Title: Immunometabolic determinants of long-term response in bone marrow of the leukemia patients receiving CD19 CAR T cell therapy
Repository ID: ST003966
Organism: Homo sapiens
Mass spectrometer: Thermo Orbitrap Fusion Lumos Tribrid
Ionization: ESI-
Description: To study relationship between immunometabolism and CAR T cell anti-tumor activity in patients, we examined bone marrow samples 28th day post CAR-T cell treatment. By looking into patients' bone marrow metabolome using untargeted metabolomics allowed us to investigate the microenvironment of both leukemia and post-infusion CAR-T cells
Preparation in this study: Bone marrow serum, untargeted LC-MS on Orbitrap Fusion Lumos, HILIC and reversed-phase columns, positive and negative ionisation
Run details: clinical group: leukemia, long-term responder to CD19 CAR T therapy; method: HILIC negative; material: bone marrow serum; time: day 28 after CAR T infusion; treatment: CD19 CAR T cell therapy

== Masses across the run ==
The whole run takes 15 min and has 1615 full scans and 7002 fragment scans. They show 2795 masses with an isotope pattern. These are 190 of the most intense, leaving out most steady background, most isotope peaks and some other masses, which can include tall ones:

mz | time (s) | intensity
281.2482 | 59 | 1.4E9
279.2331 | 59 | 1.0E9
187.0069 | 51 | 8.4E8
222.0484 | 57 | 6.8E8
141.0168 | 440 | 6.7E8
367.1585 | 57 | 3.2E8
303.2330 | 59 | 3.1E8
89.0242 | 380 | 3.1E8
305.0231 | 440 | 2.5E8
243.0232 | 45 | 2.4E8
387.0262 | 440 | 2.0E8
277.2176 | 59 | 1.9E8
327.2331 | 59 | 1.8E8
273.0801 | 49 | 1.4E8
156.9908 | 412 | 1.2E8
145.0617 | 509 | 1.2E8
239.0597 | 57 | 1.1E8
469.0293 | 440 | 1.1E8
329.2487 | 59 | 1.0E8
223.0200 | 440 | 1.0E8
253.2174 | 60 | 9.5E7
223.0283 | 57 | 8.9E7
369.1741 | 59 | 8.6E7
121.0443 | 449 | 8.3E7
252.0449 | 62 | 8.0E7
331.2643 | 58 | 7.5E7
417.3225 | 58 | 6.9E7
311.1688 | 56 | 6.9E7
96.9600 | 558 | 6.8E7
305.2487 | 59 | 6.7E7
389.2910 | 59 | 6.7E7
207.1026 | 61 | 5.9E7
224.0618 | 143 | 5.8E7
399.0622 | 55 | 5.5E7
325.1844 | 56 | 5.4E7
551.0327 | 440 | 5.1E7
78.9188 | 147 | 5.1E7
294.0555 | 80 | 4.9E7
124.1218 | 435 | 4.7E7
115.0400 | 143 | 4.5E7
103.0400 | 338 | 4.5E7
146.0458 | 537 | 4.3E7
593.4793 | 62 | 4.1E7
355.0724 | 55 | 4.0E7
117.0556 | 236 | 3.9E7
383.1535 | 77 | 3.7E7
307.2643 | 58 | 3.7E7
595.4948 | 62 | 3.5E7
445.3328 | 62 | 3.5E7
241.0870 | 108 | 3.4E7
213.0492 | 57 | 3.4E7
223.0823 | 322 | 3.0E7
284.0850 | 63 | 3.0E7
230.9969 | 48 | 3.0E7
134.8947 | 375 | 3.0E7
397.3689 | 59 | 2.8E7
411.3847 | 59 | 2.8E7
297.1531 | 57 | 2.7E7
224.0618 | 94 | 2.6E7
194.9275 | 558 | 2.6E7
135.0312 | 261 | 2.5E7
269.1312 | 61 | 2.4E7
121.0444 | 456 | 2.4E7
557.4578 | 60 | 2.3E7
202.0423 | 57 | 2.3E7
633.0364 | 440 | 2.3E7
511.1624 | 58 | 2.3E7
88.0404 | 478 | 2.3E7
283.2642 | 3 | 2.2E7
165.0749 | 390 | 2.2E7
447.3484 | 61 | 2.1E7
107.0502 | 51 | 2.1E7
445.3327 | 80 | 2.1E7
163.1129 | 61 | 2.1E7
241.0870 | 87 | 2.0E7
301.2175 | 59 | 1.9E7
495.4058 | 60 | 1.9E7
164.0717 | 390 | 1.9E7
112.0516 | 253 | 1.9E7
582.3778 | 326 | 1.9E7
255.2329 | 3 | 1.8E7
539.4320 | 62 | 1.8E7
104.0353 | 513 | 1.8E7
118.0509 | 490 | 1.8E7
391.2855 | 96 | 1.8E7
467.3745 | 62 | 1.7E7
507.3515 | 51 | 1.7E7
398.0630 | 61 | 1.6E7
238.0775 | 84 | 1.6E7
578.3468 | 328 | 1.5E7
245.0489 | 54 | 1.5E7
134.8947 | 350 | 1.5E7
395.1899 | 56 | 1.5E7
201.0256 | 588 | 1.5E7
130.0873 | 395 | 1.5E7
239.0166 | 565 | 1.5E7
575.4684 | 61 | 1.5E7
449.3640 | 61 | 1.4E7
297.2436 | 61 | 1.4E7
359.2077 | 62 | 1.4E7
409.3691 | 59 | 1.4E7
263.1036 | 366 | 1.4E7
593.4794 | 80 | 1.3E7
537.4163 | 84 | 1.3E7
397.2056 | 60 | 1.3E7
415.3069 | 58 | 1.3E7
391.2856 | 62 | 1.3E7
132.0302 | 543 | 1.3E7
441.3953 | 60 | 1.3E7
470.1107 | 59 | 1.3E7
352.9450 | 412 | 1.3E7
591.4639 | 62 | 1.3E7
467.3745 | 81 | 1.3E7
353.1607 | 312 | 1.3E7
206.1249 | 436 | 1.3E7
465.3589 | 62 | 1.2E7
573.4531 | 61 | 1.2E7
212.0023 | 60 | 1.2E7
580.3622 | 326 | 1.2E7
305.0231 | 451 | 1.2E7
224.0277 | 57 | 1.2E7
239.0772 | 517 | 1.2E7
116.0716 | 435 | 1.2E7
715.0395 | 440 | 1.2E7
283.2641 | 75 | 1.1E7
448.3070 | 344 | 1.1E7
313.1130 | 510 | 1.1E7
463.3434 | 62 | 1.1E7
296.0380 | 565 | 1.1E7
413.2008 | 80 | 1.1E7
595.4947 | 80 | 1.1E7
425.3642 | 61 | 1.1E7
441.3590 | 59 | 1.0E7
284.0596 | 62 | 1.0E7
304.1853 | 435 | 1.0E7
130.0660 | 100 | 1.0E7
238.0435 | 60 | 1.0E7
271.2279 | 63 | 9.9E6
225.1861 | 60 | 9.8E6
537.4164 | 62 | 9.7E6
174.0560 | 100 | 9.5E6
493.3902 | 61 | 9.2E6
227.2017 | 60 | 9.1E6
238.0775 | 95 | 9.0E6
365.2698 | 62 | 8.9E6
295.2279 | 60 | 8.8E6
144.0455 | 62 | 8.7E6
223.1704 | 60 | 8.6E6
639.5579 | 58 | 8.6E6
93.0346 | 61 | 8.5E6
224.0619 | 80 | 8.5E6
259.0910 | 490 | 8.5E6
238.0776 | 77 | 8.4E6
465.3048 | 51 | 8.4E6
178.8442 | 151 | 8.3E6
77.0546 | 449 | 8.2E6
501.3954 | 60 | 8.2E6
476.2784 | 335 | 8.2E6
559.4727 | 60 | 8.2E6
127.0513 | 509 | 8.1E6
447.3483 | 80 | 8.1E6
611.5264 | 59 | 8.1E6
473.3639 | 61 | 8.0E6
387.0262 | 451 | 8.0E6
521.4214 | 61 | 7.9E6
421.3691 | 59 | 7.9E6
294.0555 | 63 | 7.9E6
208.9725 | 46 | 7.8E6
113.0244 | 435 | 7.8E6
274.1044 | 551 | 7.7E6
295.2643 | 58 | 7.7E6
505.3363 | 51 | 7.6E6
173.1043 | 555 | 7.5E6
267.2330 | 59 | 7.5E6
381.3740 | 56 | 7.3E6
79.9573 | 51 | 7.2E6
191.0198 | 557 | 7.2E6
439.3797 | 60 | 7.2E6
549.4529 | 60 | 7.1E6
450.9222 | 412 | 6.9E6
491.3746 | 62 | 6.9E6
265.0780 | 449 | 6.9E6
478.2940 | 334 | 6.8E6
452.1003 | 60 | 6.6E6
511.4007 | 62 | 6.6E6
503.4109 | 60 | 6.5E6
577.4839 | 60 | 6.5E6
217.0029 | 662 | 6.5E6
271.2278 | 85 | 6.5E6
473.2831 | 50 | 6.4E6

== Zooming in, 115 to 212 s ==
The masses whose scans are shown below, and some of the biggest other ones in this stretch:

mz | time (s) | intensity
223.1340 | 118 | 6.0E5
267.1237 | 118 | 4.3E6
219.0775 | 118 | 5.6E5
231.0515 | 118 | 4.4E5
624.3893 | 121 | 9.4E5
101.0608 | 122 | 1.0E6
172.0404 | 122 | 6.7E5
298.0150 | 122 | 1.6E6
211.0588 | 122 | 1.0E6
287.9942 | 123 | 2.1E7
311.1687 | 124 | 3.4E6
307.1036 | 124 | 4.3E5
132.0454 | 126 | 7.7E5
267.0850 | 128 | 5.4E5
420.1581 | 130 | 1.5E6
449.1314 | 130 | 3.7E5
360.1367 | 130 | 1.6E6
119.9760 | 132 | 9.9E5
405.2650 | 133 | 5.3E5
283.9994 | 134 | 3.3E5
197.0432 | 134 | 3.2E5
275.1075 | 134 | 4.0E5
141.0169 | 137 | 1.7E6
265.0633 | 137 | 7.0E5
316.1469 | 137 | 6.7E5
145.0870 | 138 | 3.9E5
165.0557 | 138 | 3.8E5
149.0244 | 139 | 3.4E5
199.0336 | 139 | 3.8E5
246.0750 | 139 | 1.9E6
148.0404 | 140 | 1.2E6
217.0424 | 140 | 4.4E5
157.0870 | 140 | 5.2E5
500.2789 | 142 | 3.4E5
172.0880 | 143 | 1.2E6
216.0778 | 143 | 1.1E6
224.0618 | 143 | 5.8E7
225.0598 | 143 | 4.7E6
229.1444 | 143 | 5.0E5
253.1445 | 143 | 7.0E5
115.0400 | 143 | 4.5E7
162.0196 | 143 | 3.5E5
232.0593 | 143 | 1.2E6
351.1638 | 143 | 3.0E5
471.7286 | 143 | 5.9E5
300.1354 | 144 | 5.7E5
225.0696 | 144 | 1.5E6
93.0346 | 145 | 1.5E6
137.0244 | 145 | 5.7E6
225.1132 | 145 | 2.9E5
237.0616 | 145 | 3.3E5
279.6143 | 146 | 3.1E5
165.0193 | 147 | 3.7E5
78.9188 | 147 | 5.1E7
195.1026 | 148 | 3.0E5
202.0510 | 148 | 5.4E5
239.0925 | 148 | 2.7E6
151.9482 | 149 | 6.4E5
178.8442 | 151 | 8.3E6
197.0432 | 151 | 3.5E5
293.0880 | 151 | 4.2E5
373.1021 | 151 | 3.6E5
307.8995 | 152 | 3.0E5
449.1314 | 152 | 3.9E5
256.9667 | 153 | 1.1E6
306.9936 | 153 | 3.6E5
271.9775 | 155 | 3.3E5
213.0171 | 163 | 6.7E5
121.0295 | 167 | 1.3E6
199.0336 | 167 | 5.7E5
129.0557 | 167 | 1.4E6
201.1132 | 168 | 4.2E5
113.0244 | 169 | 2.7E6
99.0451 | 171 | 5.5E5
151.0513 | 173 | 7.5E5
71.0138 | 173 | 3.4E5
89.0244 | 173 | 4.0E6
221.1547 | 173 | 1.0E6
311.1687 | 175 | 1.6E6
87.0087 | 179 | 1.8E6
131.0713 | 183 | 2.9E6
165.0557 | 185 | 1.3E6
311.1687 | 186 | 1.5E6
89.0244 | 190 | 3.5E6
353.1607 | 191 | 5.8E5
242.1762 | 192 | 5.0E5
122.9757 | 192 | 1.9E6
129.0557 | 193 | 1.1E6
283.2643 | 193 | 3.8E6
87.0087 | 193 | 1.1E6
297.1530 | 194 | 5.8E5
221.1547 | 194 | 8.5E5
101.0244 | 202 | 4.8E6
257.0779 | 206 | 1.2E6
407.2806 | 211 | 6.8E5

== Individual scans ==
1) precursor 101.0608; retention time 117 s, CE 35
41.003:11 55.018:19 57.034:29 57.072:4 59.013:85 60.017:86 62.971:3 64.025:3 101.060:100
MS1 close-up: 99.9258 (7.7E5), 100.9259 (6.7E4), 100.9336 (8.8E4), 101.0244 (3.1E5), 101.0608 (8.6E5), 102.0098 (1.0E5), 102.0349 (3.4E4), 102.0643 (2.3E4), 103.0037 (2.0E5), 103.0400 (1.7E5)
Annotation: Likely formula C5H10O2 ([M-H]-, ion C5H9O2-).
Fragment ions:
  101.060 precursor
  59.013 C2H3O2- loss of C3H6
  57.034 C3H5O- loss of C2H4O
  55.018 C3H3O- loss of C2H6O
  41.003 C2HO- loss of C3H8O
Possible structures for C5H10O2 [M-H]- (probability):
  Pivalic acid, CC(C)(C)C(=O)O: 0.25
  2-methylbutanoate, CCC(C)C(=O)O: 0.09
  isovalerate, CC(C)CC(=O)O: 0.06
  Propyl acetate, CCCOC(C)=O: 0.04
  not listed: 0.56

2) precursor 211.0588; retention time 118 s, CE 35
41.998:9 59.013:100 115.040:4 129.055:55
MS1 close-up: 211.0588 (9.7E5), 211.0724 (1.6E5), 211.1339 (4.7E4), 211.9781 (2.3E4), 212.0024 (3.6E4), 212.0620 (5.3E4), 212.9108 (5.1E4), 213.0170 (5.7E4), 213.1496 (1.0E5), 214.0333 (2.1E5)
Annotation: Composition C8H12NaO5-; not identified further. This ion alone may not settle the call.
Fragment ions:
  129.055 C6H9O3- loss of C2H3NaO2
  115.040 C5H7O3- loss of C3H5NaO2
  59.013 C2H3O2-

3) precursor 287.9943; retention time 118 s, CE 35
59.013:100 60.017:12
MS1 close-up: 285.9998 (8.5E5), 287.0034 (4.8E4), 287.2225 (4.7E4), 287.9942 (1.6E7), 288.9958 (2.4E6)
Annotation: Formula candidates: C8H8N3O5P2-, score 0.17. Low-mass fragments fit 59.013 C2H3O2-.

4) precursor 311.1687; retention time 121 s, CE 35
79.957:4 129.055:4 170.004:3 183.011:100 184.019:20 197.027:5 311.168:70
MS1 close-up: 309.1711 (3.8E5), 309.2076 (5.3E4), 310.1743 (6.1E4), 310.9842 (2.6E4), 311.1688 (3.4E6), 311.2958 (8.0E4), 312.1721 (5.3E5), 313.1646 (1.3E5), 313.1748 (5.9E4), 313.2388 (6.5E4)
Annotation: Likely formula C17H28O3S ([M-H]-, ion C17H27O3S-).
Fragment ions:
  311.168 precursor
  197.027 C9H9O3S-
  184.019 C8H8O3S-•
  183.011 C8H7O3S-
  129.055 C6H9O3-
Possible structures for C17H28O3S [M-H]- (probability):
  4-undecan-3-ylbenzenesulfonic acid, CCCCCCCCC(CC)c1ccc(S(=O)(=O)O)cc1: 0.13
  4-undecan-6-ylbenzenesulfonic acid, CCCCCC(CCCCC)c1ccc(S(=O)(=O)O)cc1: 0.11
  C11-LAS, CCCCCCC(CCCC)c1ccc(S(=O)(=O)O)cc1: 0.07
  4-undecan-2-ylbenzenesulfonic acid, CCCCCCCCCC(C)c1ccc(S(=O)(=O)O)cc1: 0.07
  not listed: 0.62

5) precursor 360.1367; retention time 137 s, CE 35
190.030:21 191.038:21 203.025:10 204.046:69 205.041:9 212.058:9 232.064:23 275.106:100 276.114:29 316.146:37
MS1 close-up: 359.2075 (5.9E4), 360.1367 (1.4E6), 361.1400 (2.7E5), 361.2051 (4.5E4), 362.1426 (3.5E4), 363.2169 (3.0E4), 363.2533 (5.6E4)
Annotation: Tentatively Levofloxacin, CC1COc2c(N3CCN(C)CC3)c(F)cc3c(=O)c(C(=O)O)cn1c23 (C18H20FN3O4, [M-H]-). Likely class: Quinolines and derivatives.
Fragment ions:
  316.146 C17H19FN3O2- loss of CO2
  276.114 C14H15FN3O2- loss of C4H4O2
  275.106 C14H14FN3O2-•
  232.064 C12H9FN2O2-•
  205.041 C10H6FN2O2-
  204.046 C11H7FNO2-
  191.038 C10H6FNO2-•
  190.030 C10H5FNO2-
Possible structures for C18H20FN3O4 [M-H]- (probability):
  Levofloxacin, CC1COc2c(N3CCN(C)CC3)c(F)cc3c(=O)c(C(=O)O)cn1c23: 0.64
  CC1CN(c2c(F)cc3c(=O)c(C(=O)O)cn(C4CC4)c3c2O)CCN1: 0.07
  CC1CN(c2c(F)cc3c(=O)c(C(=O)O)cn4c3c2OCC4C)CCN1: 0.06
  not listed: 0.23

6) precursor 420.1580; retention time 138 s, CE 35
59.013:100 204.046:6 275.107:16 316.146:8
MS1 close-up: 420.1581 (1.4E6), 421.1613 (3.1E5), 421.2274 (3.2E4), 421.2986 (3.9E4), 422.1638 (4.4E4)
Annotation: Appears at about the same time as scan 5, and together they fit one molecule, C18H20FN3O4, as [M-H]- there and [M+CH3COO]- here. Tentatively Levofloxacin, CC1COc2c(N3CCN(C)CC3)c(F)cc3c(=O)c(C(=O)O)cn1c23 (C18H20FN3O4, [M+CH3COO]-). Likely class: Quinolines and derivatives.
Fragment ions:
  204.046 C11H7FNO2-
  59.013 C2H3O2-
Possible structures for C18H20FN3O4 [M+CH3COO]- (probability):
  Levofloxacin, CC1COc2c(N3CCN(C)CC3)c(F)cc3c(=O)c(C(=O)O)cn1c23: 0.56
  CC1CN(c2c(F)cc3c(=O)c(C(=O)O)cn(C4CC4)c3c2O)CCN1: 0.09
  CC1CN(c2cc3c(c(O)c2F)c(=O)c(C(=O)O)cn3C2CC2)CCN1: 0.06
  CC1CN(c2c(F)cc3c(=O)c(C(=O)O)cn4c3c2OCC4C)CCN1: 0.05
  not listed: 0.24

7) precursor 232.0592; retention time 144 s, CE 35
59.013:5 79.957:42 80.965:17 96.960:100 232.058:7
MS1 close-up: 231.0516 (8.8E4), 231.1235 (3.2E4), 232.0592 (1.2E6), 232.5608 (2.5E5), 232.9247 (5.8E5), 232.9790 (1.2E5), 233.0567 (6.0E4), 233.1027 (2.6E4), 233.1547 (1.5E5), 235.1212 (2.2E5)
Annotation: Reads as inorganic or metal-containing ion.

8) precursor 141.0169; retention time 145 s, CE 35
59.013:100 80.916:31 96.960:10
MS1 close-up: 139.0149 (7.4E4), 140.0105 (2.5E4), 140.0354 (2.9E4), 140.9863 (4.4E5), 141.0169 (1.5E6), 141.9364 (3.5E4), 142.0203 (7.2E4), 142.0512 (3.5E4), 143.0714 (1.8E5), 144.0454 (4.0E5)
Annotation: Composition C4H6NaO4-; not identified further. This ion alone may not settle the call.
Fragment ions:
  59.013 C2H3O2- loss of C2H3NaO2

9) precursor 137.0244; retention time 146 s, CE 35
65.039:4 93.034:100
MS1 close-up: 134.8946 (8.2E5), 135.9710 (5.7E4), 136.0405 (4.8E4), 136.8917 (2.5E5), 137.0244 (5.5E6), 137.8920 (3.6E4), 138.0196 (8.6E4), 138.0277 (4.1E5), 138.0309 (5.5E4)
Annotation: Likely formula C7H6O3 ([M-H]-, ion C7H5O3-).
Fragment ions:
  93.034 C6H5O- loss of CO2
Possible structures for C7H6O3 [M-H]- (probability):
  Salicylic acid, O=C(O)c1ccccc1O: 0.27
  4-Hydroxybenzoic acid, O=C(O)c1ccc(O)cc1: 0.13
  5-oxocyclohexa-1,3-diene-1-carboxylic acid, O=C1C=CC=C(C(=O)O)C1: 0.04
  not listed: 0.56

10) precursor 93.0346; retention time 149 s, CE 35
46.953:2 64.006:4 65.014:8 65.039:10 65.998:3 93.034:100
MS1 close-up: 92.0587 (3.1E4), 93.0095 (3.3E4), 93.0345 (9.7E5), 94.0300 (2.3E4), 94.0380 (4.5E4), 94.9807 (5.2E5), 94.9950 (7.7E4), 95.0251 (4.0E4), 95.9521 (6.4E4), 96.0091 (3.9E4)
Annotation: Appears at about the same time as scan 9, which has this ion among its fragments, so it may be a piece formed before the scan. Going by this scan only: Composition C6H5O-; not identified further. May be an in-source fragment.

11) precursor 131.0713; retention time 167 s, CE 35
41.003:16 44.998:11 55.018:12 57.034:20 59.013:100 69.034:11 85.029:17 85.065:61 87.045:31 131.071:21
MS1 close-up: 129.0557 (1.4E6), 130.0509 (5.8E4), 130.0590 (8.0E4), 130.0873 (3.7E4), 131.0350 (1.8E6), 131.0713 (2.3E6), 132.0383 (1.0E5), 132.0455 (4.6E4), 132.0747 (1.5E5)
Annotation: Composition C6H11O3-; not identified further.
Fragment ions:
  131.071 precursor
  87.045 C4H7O2- loss of C2H4O
  85.065 C5H9O- loss of CH2O2
  85.029 C4H5O2- loss of C2H6O
  69.034 C4H5O- loss of C2H6O2
  59.013 C2H3O2- loss of C4H8O
  57.034 C3H5O- loss of C3H6O2
  55.018 C3H3O- loss of C3H8O2
  44.998 CHO2- loss of C5H10O
  41.003 C2HO- loss of C4H10O2

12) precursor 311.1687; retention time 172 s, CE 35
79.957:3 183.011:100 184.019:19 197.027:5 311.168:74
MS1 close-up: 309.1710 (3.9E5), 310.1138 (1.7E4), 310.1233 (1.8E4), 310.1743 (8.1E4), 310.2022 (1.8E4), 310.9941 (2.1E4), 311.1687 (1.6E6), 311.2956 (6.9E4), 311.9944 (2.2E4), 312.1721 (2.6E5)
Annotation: Likely formula C17H28O3S ([M-H]-, ion C17H27O3S-). Likely class: Benzene and substituted derivatives.
Fragment ions:
  311.168 precursor
  197.027 C9H9O3S-
  184.019 C8H8O3S-•
  183.011 C8H7O3S-
Possible structures for C17H28O3S [M-H]- (probability):
  4-undecan-3-ylbenzenesulfonic acid, CCCCCCCCC(CC)c1ccc(S(=O)(=O)O)cc1: 0.13
  4-undecan-6-ylbenzenesulfonic acid, CCCCCC(CCCCC)c1ccc(S(=O)(=O)O)cc1: 0.11
  C11-LAS, CCCCCCC(CCCC)c1ccc(S(=O)(=O)O)cc1: 0.07
  4-undecan-2-ylbenzenesulfonic acid, CCCCCCCCCC(C)c1ccc(S(=O)(=O)O)cc1: 0.07
  not listed: 0.62

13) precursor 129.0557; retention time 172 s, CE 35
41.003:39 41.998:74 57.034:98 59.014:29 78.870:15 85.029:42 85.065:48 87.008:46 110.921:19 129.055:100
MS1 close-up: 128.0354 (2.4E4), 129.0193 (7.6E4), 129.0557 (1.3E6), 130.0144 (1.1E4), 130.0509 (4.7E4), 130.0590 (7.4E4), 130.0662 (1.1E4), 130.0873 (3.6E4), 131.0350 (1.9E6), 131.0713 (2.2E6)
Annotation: Composition C6H9O3-; not identified further.
Fragment ions:
  129.055 precursor
  87.008 C3H3O3- loss of C3H6
  85.065 C5H9O- loss of CO2
  85.029 C4H5O2- loss of C2H4O
  59.014 C2H3O2- loss of C4H6O
  57.034 C3H5O- loss of C3H4O2
  41.003 C2HO- loss of C4H8O2

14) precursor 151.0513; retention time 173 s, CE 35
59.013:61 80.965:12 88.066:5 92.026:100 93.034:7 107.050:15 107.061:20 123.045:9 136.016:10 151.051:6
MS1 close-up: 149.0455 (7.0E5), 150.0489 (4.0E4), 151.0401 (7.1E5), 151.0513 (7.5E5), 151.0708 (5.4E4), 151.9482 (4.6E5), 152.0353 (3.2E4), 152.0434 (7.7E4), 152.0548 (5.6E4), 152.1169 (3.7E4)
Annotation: Likely formula C7H8N2O2 ([M-H]-, ion C7H7N2O2-).
Fragment ions:
  151.051 precursor
  107.061 C6H7N2- loss of CO2
  93.034 C6H5O- loss of CH2N2O
  92.026 C6H4O-•
  59.013 C2H3O2- loss of C5H4N2

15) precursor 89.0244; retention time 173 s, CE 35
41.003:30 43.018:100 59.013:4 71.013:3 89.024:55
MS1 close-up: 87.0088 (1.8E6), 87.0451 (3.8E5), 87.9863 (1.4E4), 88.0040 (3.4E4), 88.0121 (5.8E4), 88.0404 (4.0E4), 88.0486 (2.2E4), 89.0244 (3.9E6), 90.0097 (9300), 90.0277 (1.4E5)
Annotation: Composition C3H5O3-; not identified further.
Fragment ions:
  89.024 precursor
  43.018 C2H3O- loss of CH2O2
  41.003 C2HO- loss of CH4O2

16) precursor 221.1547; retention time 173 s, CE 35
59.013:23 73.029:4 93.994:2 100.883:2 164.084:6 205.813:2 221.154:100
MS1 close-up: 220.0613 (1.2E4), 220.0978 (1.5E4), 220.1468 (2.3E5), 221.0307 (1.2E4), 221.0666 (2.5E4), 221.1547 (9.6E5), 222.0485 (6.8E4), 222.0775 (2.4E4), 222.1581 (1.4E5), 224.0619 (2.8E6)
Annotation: Composition C14H21O2-; not identified further. Likely class: Benzene and substituted derivatives.
Fragment ions:
  221.154 precursor
  164.084 C10H12O2-•
  73.029 C3H5O2-
  59.013 C2H3O2-

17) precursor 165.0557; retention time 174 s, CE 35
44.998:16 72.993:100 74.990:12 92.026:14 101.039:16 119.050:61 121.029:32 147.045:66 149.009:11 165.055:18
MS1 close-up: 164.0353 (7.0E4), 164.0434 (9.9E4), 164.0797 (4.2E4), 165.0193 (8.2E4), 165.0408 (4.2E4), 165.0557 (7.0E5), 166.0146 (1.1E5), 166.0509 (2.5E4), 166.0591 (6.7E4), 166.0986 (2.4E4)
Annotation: C9H10O3, [M-H]-: 3-phenyllactic acid or an isomer (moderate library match). O=C(O)C(O)Cc1ccccc1. (Phenylpropanoids and polyketides > Phenylpropanoic acids).
Fragment ions:
  165.055 precursor
  147.045 C9H7O2- loss of H2O
  119.050 C8H7O- loss of CH2O2
  101.039 C8H5- loss of CH2O2 + H2O
  72.993 C2HO3- loss of C7H8
  44.998 CHO2-

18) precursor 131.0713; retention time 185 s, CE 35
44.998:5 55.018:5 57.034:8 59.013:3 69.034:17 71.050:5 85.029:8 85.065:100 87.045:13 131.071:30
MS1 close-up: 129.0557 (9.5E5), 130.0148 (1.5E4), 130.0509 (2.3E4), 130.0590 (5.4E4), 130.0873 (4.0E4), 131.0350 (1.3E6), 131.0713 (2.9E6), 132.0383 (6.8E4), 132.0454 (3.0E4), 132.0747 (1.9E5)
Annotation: Composition C6H11O3-; not identified further.
Fragment ions:
  131.071 precursor
  87.045 C4H7O2- loss of C2H4O
  85.065 C5H9O- loss of CH2O2
  85.029 C4H5O2- loss of C2H6O
  71.050 C4H7O- loss of C2H4O2
  69.034 C4H5O- loss of C2H6O2
  57.034 C3H5O- loss of C3H6O2
  55.018 C3H3O- loss of C3H8O2
  44.998 CHO2- loss of C5H10O

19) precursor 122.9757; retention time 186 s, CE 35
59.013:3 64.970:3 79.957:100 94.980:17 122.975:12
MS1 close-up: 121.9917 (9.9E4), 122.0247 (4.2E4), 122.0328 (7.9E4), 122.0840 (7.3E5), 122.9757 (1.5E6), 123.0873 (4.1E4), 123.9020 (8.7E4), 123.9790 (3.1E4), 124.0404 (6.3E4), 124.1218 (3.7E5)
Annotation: Likely formula C2H4O4S ([M-H]-, ion C2H3O4S-). Likely class: Organic sulfonic acids and derivatives.
Fragment ions:
  122.975 precursor
  94.980 CH3O3S- loss of CO
Possible structures for C2H4O4S [M-H]- (probability):
  Sulfoacetaldehyde, O=CCS(=O)(=O)O: 0.48
  oxirane-2-sulfonic acid, O=S(=O)(O)C1CO1: 0.04
  not listed: 0.48

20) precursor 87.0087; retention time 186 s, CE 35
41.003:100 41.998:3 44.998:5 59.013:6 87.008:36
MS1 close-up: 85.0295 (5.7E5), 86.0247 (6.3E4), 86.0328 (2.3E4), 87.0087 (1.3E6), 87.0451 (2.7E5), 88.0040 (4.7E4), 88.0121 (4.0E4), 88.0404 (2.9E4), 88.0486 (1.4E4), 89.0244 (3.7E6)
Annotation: Composition C3H3O3-; not identified further. May be an in-source fragment.
Fragment ions:
  87.008 precursor
  59.013 C2H3O2- loss of CO
  44.998 CHO2- loss of C2H2O
  41.003 C2HO- loss of CH2O2

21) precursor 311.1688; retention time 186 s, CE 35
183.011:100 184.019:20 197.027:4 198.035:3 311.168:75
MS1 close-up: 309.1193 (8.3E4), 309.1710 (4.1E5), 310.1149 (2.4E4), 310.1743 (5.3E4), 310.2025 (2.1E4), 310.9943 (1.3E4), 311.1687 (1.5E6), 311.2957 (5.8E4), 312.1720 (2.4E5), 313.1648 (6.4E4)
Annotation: Likely formula C17H28O3S ([M-H]-, ion C17H27O3S-). Likely class: Benzene and substituted derivatives.
Fragment ions:
  311.168 precursor
  184.019 C8H8O3S-•
  183.011 C8H7O3S-
Possible structures for C17H28O3S [M-H]- (probability):
  4-undecan-3-ylbenzenesulfonic acid, CCCCCCCCC(CC)c1ccc(S(=O)(=O)O)cc1: 0.13
  4-undecan-6-ylbenzenesulfonic acid, CCCCCC(CCCCC)c1ccc(S(=O)(=O)O)cc1: 0.11
  C11-LAS, CCCCCCC(CCCC)c1ccc(S(=O)(=O)O)cc1: 0.07
  4-undecan-2-ylbenzenesulfonic acid, CCCCCCCCCC(C)c1ccc(S(=O)(=O)O)cc1: 0.07
  not listed: 0.62

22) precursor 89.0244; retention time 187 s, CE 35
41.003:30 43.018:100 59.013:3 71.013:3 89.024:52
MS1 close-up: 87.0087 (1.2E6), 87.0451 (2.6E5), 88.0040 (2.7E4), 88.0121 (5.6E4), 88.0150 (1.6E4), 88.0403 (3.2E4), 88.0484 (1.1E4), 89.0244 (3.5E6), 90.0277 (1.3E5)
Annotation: Composition C3H5O3-; not identified further.
Fragment ions:
  89.024 precursor
  43.018 C2H3O- loss of CH2O2
  41.003 C2HO- loss of CH4O2

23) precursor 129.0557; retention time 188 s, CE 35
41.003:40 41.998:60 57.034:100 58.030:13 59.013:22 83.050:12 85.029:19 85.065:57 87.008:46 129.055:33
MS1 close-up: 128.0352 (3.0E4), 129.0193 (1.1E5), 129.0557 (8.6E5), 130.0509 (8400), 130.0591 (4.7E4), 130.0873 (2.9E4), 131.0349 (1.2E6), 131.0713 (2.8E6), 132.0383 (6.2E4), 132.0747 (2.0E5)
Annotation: Composition C6H9O3-; not identified further.
Fragment ions:
  129.055 precursor
  87.008 C3H3O3- loss of C3H6
  85.065 C5H9O- loss of CO2
  85.029 C4H5O2- loss of C2H4O
  83.050 C5H7O- loss of CH2O2
  59.013 C2H3O2- loss of C4H6O
  57.034 C3H5O- loss of C3H4O2
  41.003 C2HO- loss of C4H8O2

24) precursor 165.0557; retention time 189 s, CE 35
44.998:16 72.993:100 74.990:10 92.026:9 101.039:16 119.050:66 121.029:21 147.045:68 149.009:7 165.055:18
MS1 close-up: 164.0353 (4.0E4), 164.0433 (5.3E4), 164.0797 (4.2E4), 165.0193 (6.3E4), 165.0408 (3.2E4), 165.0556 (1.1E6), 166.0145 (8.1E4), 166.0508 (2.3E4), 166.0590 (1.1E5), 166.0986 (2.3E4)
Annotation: Tentative: 3-phenyllactic acid (C9H10O3, [M-H]-), O=C(O)C(O)Cc1ccccc1, or a close isomer. Class: Phenylpropanoic acids.
Fragment ions:
  165.055 precursor
  147.045 C9H7O2- loss of H2O
  119.050 C8H7O- loss of CH2O2
  101.039 C8H5- loss of CH2O2 + H2O
  72.993 C2HO3- loss of C7H8
  44.998 CHO2-

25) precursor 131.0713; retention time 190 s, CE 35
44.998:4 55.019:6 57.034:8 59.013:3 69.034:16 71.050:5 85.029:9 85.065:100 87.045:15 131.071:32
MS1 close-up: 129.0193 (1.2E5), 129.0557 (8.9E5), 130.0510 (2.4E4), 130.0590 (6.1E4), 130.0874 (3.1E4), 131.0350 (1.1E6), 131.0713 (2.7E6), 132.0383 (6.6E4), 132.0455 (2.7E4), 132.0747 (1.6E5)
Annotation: Composition C6H11O3-; not identified further.
Fragment ions:
  131.071 precursor
  87.045 C4H7O2- loss of C2H4O
  85.065 C5H9O- loss of CH2O2
  85.029 C4H5O2- loss of C2H6O
  71.050 C4H7O- loss of C2H4O2
  69.034 C4H5O- loss of C2H6O2
  57.034 C3H5O- loss of C3H6O2
  55.019 C3H3O- loss of C3H8O2
  44.998 CHO2- loss of C5H10O

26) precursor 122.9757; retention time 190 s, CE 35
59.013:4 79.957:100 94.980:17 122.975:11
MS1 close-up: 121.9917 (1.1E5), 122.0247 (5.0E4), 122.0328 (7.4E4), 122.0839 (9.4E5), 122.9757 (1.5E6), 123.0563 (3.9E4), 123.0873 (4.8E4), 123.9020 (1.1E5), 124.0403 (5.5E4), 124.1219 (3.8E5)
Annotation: Likely formula C2H4O4S ([M-H]-, ion C2H3O4S-). Likely class: Organic sulfonic acids and derivatives.
Fragment ions:
  122.975 precursor
  94.980 CH3O3S- loss of CO
Possible structures for C2H4O4S [M-H]- (probability):
  Sulfoacetaldehyde, O=CCS(=O)(=O)O: 0.48
  oxirane-2-sulfonic acid, O=S(=O)(O)C1CO1: 0.04
  not listed: 0.48

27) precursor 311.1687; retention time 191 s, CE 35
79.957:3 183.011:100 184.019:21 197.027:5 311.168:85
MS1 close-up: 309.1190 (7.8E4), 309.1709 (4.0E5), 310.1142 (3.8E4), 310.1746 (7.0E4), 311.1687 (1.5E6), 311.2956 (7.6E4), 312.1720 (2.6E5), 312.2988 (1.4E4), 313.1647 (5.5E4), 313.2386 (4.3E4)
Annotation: Likely formula C17H28O3S ([M-H]-, ion C17H27O3S-).
Fragment ions:
  311.168 precursor
  197.027 C9H9O3S-
  184.019 C8H8O3S-•
  183.011 C8H7O3S-
Possible structures for C17H28O3S [M-H]- (probability):
  4-undecan-3-ylbenzenesulfonic acid, CCCCCCCCC(CC)c1ccc(S(=O)(=O)O)cc1: 0.13
  4-undecan-6-ylbenzenesulfonic acid, CCCCCC(CCCCC)c1ccc(S(=O)(=O)O)cc1: 0.11
  C11-LAS, CCCCCCC(CCCC)c1ccc(S(=O)(=O)O)cc1: 0.07
  4-undecan-2-ylbenzenesulfonic acid, CCCCCCCCCC(C)c1ccc(S(=O)(=O)O)cc1: 0.07
  not listed: 0.62

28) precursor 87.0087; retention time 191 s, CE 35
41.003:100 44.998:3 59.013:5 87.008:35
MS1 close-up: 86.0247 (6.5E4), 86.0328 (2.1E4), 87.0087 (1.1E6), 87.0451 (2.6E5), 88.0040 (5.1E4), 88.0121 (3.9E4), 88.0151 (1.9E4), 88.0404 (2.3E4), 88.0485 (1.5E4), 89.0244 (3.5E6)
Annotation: Composition C3H3O3-; not identified further.
Fragment ions:
  87.008 precursor
  59.013 C2H3O2- loss of CO
  41.003 C2HO- loss of CH2O2

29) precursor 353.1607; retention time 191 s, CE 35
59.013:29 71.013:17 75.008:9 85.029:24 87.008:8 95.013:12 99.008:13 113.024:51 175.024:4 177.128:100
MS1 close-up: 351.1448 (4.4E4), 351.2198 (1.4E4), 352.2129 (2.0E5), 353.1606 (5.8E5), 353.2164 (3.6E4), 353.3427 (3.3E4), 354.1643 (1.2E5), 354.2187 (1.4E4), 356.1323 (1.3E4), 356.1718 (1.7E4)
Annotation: Likely formula C18H26O7 ([M-H]-, ion C18H25O7-). Likely class: Organooxygen compounds.
Fragment ions:
  177.128 C12H17O-
  175.024 C6H7O6-
  113.024 C5H5O3-
  99.008 C4H3O3-
  95.013 C5H3O2-
  87.008 C3H3O3-
  85.029 C4H5O2-
  75.008 C2H3O3-
  71.013 C3H3O2-
  59.013 C2H3O2-
Possible structures for C18H26O7 [M-H]- (probability):
  Propofol .beta.-Glucuronide, CC(C)c1cccc(C(C)C)c1OC1OC(C(=O)O)C(O)C(O)C1O: 0.50
  CCCCCCc1ccc(OC2OC(C(=O)O)C(O)C(O)C2O)cc1 (in silico): 0.03
  not listed: 0.47

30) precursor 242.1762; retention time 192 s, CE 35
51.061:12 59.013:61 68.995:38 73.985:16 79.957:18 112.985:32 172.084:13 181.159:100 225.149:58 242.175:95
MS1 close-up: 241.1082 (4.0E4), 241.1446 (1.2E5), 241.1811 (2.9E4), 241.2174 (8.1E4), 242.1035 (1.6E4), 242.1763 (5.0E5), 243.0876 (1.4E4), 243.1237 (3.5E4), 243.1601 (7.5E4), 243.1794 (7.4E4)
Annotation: Likely formula C13H25NO3 ([M-H]-, ion C13H24NO3-). Likely class: Fatty Acyls.
Fragment ions:
  242.175 precursor
  225.149 C13H21O3- loss of NH3
  181.159 C12H21O- loss of CH3NO2
  59.013 C2H3O2-
Possible structures for C13H25NO3 [M-H]- (probability):
  13-amino-13-oxotridecanoic acid, NC(=O)CCCCCCCCCCCC(=O)O (in silico): 0.18
  not listed: 0.82

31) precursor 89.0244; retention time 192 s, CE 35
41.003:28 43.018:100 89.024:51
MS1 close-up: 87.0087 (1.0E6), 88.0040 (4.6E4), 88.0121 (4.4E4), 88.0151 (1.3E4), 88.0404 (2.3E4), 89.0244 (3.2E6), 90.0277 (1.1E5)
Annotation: Composition C3H5O3-; not identified further.
Fragment ions:
  89.024 precursor
  43.018 C2H3O- loss of CH2O2
  41.003 C2HO- loss of CH4O2

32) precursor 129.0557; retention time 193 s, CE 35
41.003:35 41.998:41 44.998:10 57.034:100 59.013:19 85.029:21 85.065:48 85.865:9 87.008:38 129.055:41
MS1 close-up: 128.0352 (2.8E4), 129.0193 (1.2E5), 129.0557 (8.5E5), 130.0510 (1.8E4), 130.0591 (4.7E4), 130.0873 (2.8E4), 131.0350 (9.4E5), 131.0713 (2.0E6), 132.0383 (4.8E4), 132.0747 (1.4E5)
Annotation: Composition C6H9O3-; not identified further.
Fragment ions:
  129.055 precursor
  87.008 C3H3O3- loss of C3H6
  85.065 C5H9O- loss of CO2
  85.029 C4H5O2- loss of C2H4O
  59.013 C2H3O2- loss of C4H6O
  57.034 C3H5O- loss of C3H4O2
  44.998 CHO2- loss of C5H8O
  41.003 C2HO- loss of C4H8O2

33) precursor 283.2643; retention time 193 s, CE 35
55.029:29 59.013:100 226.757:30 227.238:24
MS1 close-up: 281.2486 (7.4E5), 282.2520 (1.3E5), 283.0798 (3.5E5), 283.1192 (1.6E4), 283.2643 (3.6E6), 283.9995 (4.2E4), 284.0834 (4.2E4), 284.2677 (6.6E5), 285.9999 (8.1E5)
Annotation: Composition C18H35O2-; not identified further.
Fragment ions:
  227.238 C15H31O- loss of C3H4O
  59.013 C2H3O2-

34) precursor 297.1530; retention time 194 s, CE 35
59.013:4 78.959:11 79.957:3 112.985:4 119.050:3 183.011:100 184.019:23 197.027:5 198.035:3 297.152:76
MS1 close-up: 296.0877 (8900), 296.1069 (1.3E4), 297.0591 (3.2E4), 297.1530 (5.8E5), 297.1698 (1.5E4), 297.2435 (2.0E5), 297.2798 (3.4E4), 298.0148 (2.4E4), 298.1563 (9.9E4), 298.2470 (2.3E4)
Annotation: Likely formula C16H26O3S ([M-H]-, ion C16H25O3S-).
Fragment ions:
  297.152 precursor
  197.027 C9H9O3S-
  184.019 C8H8O3S-•
  183.011 C8H7O3S-
  59.013 C2H3O2-
Possible structures for C16H26O3S [M-H]- (probability):
  4-decan-3-ylbenzenesulfonic acid, CCCCCCCC(CC)c1ccc(S(=O)(=O)O)cc1: 0.12
  4-decan-2-ylbenzenesulfonic acid, CCCCCCCCC(C)c1ccc(S(=O)(=O)O)cc1: 0.07
  4-decylbenzenesulfonic acid, CCCCCCCCCCc1ccc(S(=O)(=O)O)cc1: 0.05
  4-decan-5-ylbenzenesulfonic acid, CCCCCC(CCCC)c1ccc(S(=O)(=O)O)cc1: 0.04
  C10-LAS, CCCCCCC(CCC)c1ccc(S(=O)(=O)O)cc1: 0.04
  not listed: 0.68

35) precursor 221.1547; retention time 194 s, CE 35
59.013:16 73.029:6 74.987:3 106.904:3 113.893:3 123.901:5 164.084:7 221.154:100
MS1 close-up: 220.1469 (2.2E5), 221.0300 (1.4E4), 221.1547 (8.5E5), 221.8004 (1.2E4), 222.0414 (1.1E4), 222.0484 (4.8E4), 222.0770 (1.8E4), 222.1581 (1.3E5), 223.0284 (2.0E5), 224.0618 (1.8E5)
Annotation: Composition C14H21O2-; not identified further. Likely class: Benzene and substituted derivatives.
Fragment ions:
  221.154 precursor
  164.084 C10H12O2-•
  73.029 C3H5O2-
  59.013 C2H3O2-

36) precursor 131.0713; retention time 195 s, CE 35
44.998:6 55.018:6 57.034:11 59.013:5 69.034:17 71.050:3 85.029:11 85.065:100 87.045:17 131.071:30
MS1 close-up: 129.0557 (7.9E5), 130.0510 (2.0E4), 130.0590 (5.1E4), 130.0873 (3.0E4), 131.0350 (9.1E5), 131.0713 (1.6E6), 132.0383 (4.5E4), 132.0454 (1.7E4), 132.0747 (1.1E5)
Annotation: Composition C6H11O3-; not identified further.
Fragment ions:
  131.071 precursor
  87.045 C4H7O2- loss of C2H4O
  85.065 C5H9O- loss of CH2O2
  85.029 C4H5O2- loss of C2H6O
  69.034 C4H5O- loss of C2H6O2
  59.013 C2H3O2- loss of C4H8O
  57.034 C3H5O- loss of C3H6O2
  55.018 C3H3O- loss of C3H8O2
  44.998 CHO2- loss of C5H10O

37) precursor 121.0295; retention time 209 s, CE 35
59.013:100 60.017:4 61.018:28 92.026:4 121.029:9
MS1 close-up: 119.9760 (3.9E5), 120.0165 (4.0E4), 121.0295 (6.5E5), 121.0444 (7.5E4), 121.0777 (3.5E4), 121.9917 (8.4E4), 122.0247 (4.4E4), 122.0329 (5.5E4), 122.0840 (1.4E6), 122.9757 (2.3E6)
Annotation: Likely formula C7H6O2 ([M-H]-, ion C7H5O2-).

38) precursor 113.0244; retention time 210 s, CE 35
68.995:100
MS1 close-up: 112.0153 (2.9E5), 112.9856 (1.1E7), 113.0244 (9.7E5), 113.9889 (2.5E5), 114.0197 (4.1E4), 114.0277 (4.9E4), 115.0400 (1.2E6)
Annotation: Composition C5H5O3-; not identified further. May be an in-source fragment. Much of the strong signal is not assigned to this ion. The spectrum may be mixed.

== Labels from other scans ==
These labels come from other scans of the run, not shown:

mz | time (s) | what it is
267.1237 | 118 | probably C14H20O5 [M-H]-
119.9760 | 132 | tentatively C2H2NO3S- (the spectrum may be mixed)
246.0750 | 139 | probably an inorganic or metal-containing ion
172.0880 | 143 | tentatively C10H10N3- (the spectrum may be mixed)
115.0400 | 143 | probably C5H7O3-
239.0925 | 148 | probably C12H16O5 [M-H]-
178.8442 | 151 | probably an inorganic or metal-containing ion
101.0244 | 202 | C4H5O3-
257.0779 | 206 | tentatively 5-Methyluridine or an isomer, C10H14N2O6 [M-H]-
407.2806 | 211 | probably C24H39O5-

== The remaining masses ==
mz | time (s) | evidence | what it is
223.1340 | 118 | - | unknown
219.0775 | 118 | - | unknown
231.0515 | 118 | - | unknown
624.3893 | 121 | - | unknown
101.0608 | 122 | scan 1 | probably C5H10O2 [M-H]-
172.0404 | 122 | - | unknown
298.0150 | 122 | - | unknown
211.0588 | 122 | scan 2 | probably C8H12NaO5-
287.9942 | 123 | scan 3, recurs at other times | unknown (perhaps background, or a peak's tail)
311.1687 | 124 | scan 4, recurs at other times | probably C17H28O3S [M-H]- (perhaps background, or a peak's tail)
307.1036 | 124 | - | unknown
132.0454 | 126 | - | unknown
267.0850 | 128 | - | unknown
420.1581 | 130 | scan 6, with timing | probably [M+CH3COO]- of the molecule that gives 360.1367 (tentatively Levofloxacin)
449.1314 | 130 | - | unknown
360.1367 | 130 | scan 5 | tentatively Levofloxacin, C18H20FN3O4 [M-H]-
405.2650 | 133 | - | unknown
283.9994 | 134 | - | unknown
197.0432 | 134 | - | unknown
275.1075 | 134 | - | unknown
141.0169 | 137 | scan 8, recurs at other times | probably C4H6NaO4- (perhaps background, or a peak's tail)
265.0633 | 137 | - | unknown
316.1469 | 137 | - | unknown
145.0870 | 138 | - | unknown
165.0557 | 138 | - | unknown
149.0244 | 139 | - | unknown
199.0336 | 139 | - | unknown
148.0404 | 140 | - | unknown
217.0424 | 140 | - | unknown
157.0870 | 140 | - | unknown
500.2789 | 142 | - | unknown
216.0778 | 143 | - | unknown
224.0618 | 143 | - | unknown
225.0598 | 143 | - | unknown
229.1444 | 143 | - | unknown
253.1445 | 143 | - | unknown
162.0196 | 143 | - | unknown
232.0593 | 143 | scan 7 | probably an inorganic or metal-containing ion
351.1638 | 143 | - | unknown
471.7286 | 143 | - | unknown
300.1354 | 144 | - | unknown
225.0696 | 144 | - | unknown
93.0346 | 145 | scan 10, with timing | C6H5O-, probably an in-source fragment of the molecule that gives 137.0244 (C7H6O3)
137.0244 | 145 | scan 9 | probably C7H6O3 [M-H]-
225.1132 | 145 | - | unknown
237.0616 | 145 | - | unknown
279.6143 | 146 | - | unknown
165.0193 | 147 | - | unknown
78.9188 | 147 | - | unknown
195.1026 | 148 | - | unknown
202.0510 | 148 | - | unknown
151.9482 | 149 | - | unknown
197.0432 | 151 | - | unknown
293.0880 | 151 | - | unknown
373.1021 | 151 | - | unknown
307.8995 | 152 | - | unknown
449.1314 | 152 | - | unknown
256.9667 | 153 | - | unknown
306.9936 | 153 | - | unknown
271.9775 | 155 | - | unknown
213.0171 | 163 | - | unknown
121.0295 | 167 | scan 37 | probably C7H6O2 [M-H]-
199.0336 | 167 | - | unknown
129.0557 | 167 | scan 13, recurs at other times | C6H9O3- (perhaps background, or a peak's tail)
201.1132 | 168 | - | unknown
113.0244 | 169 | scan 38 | probably C5H5O3- (the spectrum may be mixed)
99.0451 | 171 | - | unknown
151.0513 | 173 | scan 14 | probably C7H8N2O2 [M-H]-
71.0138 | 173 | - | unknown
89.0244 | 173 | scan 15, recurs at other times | C3H5O3- (perhaps background, or a peak's tail)
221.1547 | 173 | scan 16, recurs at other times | C14H21O2- (perhaps background, or a peak's tail)
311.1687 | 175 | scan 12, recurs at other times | probably C17H28O3S [M-H]- (perhaps background, or a peak's tail)
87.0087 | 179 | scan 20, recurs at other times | C3H3O3- (perhaps background, or a peak's tail)
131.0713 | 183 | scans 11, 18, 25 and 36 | C6H11O3-
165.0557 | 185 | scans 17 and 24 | tentatively 3-phenyllactic acid or an isomer, C9H10O3 [M-H]-
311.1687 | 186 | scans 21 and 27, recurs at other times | probably C17H28O3S [M-H]- (perhaps background, or a peak's tail)
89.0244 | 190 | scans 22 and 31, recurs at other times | C3H5O3- (perhaps background, or a peak's tail)
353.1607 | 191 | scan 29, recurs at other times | probably C18H26O7 [M-H]- (perhaps background, or a peak's tail)
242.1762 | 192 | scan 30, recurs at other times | probably C13H25NO3 [M-H]- (perhaps background, or a peak's tail)
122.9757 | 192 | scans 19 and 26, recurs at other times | probably C2H4O4S [M-H]- (perhaps background, or a peak's tail)
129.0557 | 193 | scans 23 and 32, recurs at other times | C6H9O3- (perhaps background, or a peak's tail)
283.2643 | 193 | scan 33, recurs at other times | C18H35O2- (perhaps background, or a peak's tail)
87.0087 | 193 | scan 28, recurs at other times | C3H3O3- (perhaps background, or a peak's tail)
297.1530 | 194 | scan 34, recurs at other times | probably C16H26O3S [M-H]- (perhaps background, or a peak's tail)
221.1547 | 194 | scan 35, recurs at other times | C14H21O2- (perhaps background, or a peak's tail)

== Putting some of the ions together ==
- At 130 s, 2 masses probably come from one molecule, tentatively Levofloxacin (C18H20FN3O4): 360.1367 [M-H]- and 420.1581 [M+CH3COO]-.
- At 145 s, 2 masses probably come from one molecule, C7H6O3: 137.0244 [M-H]- and 93.0346 fragment.